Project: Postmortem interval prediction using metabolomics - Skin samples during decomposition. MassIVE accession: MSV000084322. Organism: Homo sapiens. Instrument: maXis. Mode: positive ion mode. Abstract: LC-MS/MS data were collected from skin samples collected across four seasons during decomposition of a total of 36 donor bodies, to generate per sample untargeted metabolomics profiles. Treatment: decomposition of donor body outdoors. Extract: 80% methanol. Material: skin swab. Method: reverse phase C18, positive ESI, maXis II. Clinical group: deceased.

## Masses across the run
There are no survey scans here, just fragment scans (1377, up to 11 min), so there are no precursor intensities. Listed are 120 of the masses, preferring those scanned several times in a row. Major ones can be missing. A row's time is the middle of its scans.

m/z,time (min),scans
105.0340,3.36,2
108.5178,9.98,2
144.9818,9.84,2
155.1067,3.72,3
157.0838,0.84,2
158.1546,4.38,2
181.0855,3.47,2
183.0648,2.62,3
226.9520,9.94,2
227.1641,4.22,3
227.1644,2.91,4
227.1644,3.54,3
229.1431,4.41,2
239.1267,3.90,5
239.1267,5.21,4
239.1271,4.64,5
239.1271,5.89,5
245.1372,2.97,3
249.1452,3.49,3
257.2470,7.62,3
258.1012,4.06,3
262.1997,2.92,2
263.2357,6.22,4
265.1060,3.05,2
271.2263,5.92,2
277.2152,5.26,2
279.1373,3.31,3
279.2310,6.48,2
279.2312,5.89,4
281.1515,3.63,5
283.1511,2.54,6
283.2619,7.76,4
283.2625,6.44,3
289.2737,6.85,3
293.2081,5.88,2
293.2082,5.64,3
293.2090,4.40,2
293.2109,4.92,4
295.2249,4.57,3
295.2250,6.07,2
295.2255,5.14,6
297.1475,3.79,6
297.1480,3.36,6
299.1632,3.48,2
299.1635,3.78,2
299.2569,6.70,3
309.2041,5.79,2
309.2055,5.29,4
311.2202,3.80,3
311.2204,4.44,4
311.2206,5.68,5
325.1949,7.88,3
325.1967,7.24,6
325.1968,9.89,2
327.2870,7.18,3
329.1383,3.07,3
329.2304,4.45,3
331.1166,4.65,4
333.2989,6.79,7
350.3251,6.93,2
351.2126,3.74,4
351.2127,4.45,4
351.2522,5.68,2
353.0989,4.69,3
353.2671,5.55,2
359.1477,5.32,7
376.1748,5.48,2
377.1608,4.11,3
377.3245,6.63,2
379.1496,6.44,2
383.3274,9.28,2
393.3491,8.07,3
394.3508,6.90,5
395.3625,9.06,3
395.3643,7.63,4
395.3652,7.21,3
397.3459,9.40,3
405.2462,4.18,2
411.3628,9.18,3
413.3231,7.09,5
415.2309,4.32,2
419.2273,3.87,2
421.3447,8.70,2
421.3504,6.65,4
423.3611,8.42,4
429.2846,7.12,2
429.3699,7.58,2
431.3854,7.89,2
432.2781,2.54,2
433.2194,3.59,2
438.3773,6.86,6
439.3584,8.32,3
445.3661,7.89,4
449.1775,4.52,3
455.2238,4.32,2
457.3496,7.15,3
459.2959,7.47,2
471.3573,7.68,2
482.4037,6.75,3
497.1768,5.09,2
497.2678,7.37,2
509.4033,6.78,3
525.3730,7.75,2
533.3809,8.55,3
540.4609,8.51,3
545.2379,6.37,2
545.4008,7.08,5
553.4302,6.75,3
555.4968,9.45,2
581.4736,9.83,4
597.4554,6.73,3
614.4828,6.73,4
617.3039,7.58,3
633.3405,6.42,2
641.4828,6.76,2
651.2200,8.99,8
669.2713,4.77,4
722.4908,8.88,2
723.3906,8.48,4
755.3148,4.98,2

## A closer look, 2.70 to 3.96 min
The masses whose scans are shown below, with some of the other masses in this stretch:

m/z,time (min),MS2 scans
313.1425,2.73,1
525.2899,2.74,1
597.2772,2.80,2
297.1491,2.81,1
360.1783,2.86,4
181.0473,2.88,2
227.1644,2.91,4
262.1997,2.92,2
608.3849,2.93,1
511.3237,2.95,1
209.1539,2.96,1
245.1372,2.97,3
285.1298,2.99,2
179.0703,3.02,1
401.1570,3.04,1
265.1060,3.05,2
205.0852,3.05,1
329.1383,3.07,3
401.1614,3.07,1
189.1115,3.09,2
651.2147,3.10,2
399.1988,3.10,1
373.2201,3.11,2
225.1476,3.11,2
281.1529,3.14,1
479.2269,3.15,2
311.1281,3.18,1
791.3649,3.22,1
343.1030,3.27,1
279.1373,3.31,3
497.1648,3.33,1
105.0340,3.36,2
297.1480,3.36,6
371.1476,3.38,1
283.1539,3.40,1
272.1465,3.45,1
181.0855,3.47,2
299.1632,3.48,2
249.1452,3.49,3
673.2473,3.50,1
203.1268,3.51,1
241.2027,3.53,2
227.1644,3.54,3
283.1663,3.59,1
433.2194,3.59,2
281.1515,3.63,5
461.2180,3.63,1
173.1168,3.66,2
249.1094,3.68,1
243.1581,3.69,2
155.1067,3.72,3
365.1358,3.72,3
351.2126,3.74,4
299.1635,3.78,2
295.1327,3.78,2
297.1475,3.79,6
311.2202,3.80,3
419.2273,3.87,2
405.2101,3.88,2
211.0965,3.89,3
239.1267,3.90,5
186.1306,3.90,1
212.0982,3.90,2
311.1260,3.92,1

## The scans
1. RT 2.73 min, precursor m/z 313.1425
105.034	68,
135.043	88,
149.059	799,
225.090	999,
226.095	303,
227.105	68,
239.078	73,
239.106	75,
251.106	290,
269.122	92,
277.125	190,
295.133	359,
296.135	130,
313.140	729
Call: Ion formula C19H21O4+; adduct and structure open.
Chance of each structure for C19H20O4 [M+H]+:
- O=C1CCc2ccc(cc2)Oc2cc(ccc2O)CCC(O)C1, p=11%
- none of these, p=89%
Peak formulas, by exact mass:
- 105.034 = C7H5O+
- 135.043 = C8H7O2+
- 149.059 = C9H9O2+
- 225.090 = C15H13O2+ loss of C4H8O2
- 227.105 = C15H15O2+ loss of C4H6O2
- 239.106 = C16H15O2+ loss of C3H6O2
- 251.106 = C17H15O2+ loss of C2H6O2
- 277.125 = C19H17O2+ loss of 2 H2O
- 295.133 = C19H19O3+ loss of H2O
- 313.140 = C19H21O4+ (precursor)

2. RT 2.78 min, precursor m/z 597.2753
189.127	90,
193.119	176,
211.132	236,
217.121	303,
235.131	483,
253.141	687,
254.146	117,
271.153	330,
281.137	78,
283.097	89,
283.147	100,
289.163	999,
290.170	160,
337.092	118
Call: Likely formula C26H44O15 ([M+H]+, ion C26H45O15+).
Peak formulas, by exact mass:
- 189.127 = C13H17O+
- 211.132 = C12H19O3+
- 217.121 = C14H17O2+
- 235.131 = C14H19O3+
- 271.153 = C14H23O5+
- 281.137 = C15H21O5+
- 283.097 = C17H15O4+
- 283.147 = C22H19+
- 289.163 = C14H25O6+

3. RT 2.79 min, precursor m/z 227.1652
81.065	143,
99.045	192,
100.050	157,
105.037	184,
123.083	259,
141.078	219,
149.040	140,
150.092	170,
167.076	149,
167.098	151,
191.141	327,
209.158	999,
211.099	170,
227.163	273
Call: Ion formula C13H23O3+; adduct and structure open. This scan alone may not settle the call.

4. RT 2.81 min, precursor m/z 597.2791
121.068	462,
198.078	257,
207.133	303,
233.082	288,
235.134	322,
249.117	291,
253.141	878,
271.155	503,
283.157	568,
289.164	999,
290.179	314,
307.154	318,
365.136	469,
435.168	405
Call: Likely formula C26H44O15 ([M+H]+, ion C26H45O15+). This scan alone may not settle the call.
Peak formulas, by exact mass:
- 233.082 = C13H13O4+
- 235.134 = C14H19O3+
- 253.141 = C14H21O4+
- 271.155 = C14H23O5+
- 283.157 = C15H23O5+
- 289.164 = C14H25O6+
- 307.154 = C17H23O5+
- 435.168 = C15H31O14+

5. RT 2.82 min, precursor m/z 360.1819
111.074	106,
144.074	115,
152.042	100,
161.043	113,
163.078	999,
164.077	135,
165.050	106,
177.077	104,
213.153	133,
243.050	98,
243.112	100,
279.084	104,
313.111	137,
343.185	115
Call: Best ion formula, uncertain: C20H26NO5+. This scan alone may not settle the call. Some main peaks are unassigned, so the spectrum may be mixed.

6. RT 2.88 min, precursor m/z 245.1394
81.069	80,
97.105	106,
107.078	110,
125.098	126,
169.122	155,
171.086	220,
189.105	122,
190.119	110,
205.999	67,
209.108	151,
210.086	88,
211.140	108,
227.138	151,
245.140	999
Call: Best ion formula, uncertain: C12H21O5+. This scan alone may not settle the call.

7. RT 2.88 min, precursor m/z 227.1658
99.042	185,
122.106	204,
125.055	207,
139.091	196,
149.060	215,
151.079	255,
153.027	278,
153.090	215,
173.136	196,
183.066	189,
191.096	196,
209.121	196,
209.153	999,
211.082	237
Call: Ion formula C13H23O3+; adduct and structure open. This scan alone may not settle the call.

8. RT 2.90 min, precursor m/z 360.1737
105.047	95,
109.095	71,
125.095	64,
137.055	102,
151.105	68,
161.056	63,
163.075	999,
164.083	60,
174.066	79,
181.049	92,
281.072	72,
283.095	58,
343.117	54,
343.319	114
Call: Candidate ion formulas, none certain: C15H26N3O7+ 0.13.

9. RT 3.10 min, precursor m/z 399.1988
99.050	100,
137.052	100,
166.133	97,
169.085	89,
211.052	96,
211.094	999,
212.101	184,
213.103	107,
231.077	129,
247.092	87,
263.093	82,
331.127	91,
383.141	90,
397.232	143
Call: Ion formula C18H32NaO8+; adduct and structure open. This ion alone may not settle the call.
Peak formulas, by exact mass:
- 211.094 = C9H16NaO4+

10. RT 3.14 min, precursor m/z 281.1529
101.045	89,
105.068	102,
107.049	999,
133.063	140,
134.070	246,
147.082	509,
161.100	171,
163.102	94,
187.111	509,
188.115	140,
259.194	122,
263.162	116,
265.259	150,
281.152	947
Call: Ion formula C19H21O2+; adduct and structure open.
Peak formulas, by exact mass:
- 107.049 = C7H7O+
- 147.082 = C10H11O+
- 187.111 = C13H15O+ loss of C6H6O
- 281.152 = C19H21O2+ (precursor)

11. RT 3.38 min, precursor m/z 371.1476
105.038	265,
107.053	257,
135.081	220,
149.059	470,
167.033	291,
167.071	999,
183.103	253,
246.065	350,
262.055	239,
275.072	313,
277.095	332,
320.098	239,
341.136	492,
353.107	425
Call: Best ion formula, uncertain: C21H23O6+. Some main peaks are unassigned, so the spectrum may be mixed.

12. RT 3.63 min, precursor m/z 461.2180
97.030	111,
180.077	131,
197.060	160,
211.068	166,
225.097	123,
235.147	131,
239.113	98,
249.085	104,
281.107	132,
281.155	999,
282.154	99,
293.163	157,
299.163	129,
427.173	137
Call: Neutral losses: C6H10O5 to 299.163, C6H12O6 to 281.155.

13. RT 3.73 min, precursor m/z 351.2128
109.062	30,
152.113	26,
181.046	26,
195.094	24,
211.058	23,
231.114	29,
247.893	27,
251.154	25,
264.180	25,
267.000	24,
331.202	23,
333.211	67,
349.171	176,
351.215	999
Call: Best ion formula, uncertain: C18H32NaO5+. This scan alone may not settle the call.

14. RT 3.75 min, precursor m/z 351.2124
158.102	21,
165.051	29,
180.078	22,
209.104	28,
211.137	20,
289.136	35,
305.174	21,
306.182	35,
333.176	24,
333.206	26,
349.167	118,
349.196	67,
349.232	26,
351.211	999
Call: Best ion formula, uncertain: C18H32NaO5+. This scan alone may not settle the call.

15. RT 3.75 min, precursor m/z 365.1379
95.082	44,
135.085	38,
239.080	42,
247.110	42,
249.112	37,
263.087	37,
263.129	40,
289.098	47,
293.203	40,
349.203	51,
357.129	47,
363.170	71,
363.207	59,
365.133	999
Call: Best ion formula, uncertain: C20H22NaO5+. This ion alone may not settle the call.

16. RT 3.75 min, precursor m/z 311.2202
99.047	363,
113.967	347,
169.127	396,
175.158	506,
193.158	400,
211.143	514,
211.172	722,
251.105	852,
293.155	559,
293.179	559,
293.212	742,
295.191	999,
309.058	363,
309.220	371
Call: Best ion formula, uncertain: C18H31O4+. Some main peaks are unassigned, so the spectrum may be mixed.

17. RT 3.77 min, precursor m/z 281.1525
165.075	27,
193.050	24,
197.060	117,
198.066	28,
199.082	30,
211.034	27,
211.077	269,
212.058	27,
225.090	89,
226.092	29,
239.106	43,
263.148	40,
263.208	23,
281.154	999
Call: Best ion formula, uncertain: C19H21O2+.
Chance of each structure for C19H20O2 [M+H]+:
- 4-O-Methylhonokiol, C=CCc1ccc(O)c(-c2ccc(OC)c(CC=C)c2)c1, p=32%
- 2-(2-methoxy-5-prop-2-enylphenyl)-4-prop-2-enylphenol, C=CCc1ccc(O)c(-c2cc(CC=C)ccc2OC)c1, p=3%
- none of these, p=65%
Peak formulas, by exact mass:
- 197.060 = C13H9O2+ loss of C6H12
- 211.077 = C14H11O2+ loss of C5H10
- 225.090 = C15H13O2+ loss of C4H8
- 239.106 = C16H15O2+ loss of C3H6
- 281.154 = C19H21O2+ (precursor)

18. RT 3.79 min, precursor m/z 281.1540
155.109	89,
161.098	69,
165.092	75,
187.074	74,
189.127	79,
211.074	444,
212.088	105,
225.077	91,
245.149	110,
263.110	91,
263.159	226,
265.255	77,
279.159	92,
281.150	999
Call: Best ion formula, uncertain: C19H21O2+. This scan alone may not settle the call.

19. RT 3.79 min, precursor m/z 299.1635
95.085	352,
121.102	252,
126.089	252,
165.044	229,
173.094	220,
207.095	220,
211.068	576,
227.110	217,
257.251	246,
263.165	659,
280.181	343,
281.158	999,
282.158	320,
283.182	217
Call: Best ion formula, uncertain: C19H23O3+. Some main peaks are unassigned, so the spectrum may be mixed.

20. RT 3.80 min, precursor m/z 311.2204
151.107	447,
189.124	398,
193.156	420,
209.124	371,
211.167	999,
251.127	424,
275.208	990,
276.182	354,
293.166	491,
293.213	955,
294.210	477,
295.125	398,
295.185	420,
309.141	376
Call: Best ion formula, uncertain: C18H31O4+. This scan alone may not settle the call. Some main peaks are unassigned, so the spectrum may be mixed.

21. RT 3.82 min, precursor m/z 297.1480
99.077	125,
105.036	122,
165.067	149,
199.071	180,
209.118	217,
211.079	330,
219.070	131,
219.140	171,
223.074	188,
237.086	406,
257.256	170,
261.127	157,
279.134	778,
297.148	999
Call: Best ion formula, uncertain: C19H21O3+.

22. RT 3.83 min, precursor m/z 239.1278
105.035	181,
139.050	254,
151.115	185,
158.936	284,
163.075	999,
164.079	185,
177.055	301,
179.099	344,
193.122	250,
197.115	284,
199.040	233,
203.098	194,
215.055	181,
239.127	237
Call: Ion formula C13H19O4+; adduct and structure open. This scan alone may not settle the call.

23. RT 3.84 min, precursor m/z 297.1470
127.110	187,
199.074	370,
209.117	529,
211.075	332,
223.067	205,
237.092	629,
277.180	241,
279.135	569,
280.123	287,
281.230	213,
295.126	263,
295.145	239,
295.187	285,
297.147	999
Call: Best ion formula, uncertain: C19H21O3+.

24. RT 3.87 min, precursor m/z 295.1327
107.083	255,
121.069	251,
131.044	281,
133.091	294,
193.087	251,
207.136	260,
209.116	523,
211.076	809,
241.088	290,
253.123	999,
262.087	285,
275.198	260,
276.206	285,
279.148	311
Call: Best ion formula, uncertain: C19H19O3+. This scan alone may not settle the call. Some main peaks are unassigned, so the spectrum may be mixed.

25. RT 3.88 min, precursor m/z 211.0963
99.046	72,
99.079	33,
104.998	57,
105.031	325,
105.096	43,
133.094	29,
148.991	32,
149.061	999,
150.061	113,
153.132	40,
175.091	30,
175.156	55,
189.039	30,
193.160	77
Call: [M+H]+ of C11H14O4, probably 2-(2-Hydroxyethoxy)ethyl benzoate, O=C(OCCOCCO)c1ccccc1. Class: Benzene and substituted derivatives. This scan alone may not settle the call.
Chance of each structure for C11H14O4 [M+H]+:
- 2-(2-Hydroxyethoxy)ethyl benzoate, O=C(OCCOCCO)c1ccccc1, p=76%
- none of these, p=24%
Peak formulas, by exact mass:
- 149.061 = C9H9O2+ (*CCOC(=O)c1ccccc1)

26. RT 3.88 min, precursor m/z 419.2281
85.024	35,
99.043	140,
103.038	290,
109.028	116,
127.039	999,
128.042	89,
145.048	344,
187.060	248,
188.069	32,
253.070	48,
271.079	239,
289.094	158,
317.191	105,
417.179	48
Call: Best ion formula, uncertain: C20H35O9+.
Chance of each structure for C20H36O10 [M+H-H2O]+:
- CCCCCC(CC)OC1OC(COC(=O)CC(C)(O)CC(=O)O)C(O)C(O)C1O, p=24%
- none of these, p=76%
Peak formulas, by exact mass:
- 99.043 = C5H7O2+
- 103.038 = C4H7O3+
- 109.028 = C6H5O2+
- 127.039 = C6H7O3+
- 145.048 = C6H9O4+
- 187.060 = C8H11O5+
- 289.094 = C12H17O8+

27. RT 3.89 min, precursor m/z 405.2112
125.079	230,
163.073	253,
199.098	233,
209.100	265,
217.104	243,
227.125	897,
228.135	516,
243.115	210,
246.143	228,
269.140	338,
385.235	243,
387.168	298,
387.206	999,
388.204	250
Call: Unassigned.

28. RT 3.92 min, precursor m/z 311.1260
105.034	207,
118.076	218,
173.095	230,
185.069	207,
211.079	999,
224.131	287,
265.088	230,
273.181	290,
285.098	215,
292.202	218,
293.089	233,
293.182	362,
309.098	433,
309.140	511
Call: Ion formula C19H19O4+; adduct and structure open. This scan alone may not settle the call. Some main peaks are unassigned, so the spectrum may be mixed.

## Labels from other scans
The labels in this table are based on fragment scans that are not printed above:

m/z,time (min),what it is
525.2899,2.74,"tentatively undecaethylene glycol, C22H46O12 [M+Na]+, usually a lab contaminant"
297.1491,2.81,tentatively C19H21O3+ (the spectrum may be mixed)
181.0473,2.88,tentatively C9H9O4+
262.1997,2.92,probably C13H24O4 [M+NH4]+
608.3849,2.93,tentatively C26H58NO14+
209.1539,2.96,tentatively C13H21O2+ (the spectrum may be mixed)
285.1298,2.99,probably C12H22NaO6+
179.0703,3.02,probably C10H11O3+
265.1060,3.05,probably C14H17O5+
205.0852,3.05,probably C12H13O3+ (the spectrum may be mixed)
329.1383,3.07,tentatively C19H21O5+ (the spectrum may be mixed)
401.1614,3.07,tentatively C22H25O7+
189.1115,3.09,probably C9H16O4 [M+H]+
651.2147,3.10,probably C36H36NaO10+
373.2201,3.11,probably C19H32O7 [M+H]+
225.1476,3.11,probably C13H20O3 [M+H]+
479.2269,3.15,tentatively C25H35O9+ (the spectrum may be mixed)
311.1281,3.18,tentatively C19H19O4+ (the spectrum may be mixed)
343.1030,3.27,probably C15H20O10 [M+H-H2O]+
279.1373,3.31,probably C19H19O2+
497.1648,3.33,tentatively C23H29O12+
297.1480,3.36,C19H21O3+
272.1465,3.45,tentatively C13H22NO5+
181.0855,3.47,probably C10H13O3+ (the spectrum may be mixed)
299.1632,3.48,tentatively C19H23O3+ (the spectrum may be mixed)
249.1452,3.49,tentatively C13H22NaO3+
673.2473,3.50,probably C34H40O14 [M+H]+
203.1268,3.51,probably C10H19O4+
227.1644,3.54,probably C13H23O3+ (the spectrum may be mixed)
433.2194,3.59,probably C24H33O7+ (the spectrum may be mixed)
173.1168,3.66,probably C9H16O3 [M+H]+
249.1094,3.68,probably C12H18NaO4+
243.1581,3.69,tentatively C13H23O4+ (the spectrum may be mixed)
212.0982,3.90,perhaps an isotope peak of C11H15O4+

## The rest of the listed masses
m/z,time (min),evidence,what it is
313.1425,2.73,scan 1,C19H21O4+
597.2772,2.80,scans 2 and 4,probably C26H44O15 [M+H]+
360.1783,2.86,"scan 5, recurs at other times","tentatively C20H26NO5+ (the spectrum may be mixed) (perhaps background, or a peak's tail)"
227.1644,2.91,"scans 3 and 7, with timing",probably [M+H-H2O]+ of the molecule that gives 262.1997 (C13H24O4)
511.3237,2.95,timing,probably [2M+Na]+ of the molecule that gives 262.1997 (C13H24O4)
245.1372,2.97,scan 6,tentatively C12H21O5+
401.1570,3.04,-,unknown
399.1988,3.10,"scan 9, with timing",probably [2M+Na]+ of the molecule that gives 189.1115 (C9H16O4)
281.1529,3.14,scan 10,C19H21O2+
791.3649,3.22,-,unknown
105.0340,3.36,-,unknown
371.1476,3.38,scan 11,tentatively C21H23O6+ (the spectrum may be mixed)
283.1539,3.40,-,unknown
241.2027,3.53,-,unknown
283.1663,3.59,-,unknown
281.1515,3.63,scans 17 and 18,tentatively C19H21O2+
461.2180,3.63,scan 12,unknown
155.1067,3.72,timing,probably [M+H-H2O]+ of the molecule that gives 173.1168 (C9H16O3)
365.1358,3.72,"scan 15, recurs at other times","tentatively C20H22NaO5+ (perhaps background, or a peak's tail)"
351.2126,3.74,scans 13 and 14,tentatively C18H32NaO5+
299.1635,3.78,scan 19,tentatively C19H23O3+ (the spectrum may be mixed)
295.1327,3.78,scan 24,tentatively C19H19O3+ (the spectrum may be mixed)
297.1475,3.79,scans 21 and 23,tentatively C19H21O3+
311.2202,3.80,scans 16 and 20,tentatively C18H31O4+ (the spectrum may be mixed)
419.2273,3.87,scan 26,tentatively C20H35O9+
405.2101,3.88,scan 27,unknown
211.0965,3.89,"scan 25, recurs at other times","likely 2-(2-Hydroxyethoxy)ethyl benzoate, C11H14O4 [M+H]+, usually a lab contaminant (perhaps background, or a peak's tail)"
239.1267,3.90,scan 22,probably C13H19O4+
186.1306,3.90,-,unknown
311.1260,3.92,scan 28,probably C19H19O4+ (the spectrum may be mixed)

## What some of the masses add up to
- At 2.92 min, 3 masses probably come from one molecule, C13H24O4: 262.1997 [M+NH4]+, 227.1644 [M+H-H2O]+ and 511.3237 [2M+Na]+.
- At 3.09 min, 2 masses probably come from one molecule, C9H16O4: 189.1115 [M+H]+ and 399.1988 [2M+Na]+.
- At 3.66 min, 2 masses probably come from one molecule, C9H16O3: 173.1168 [M+H]+ and 155.1067 [M+H-H2O]+.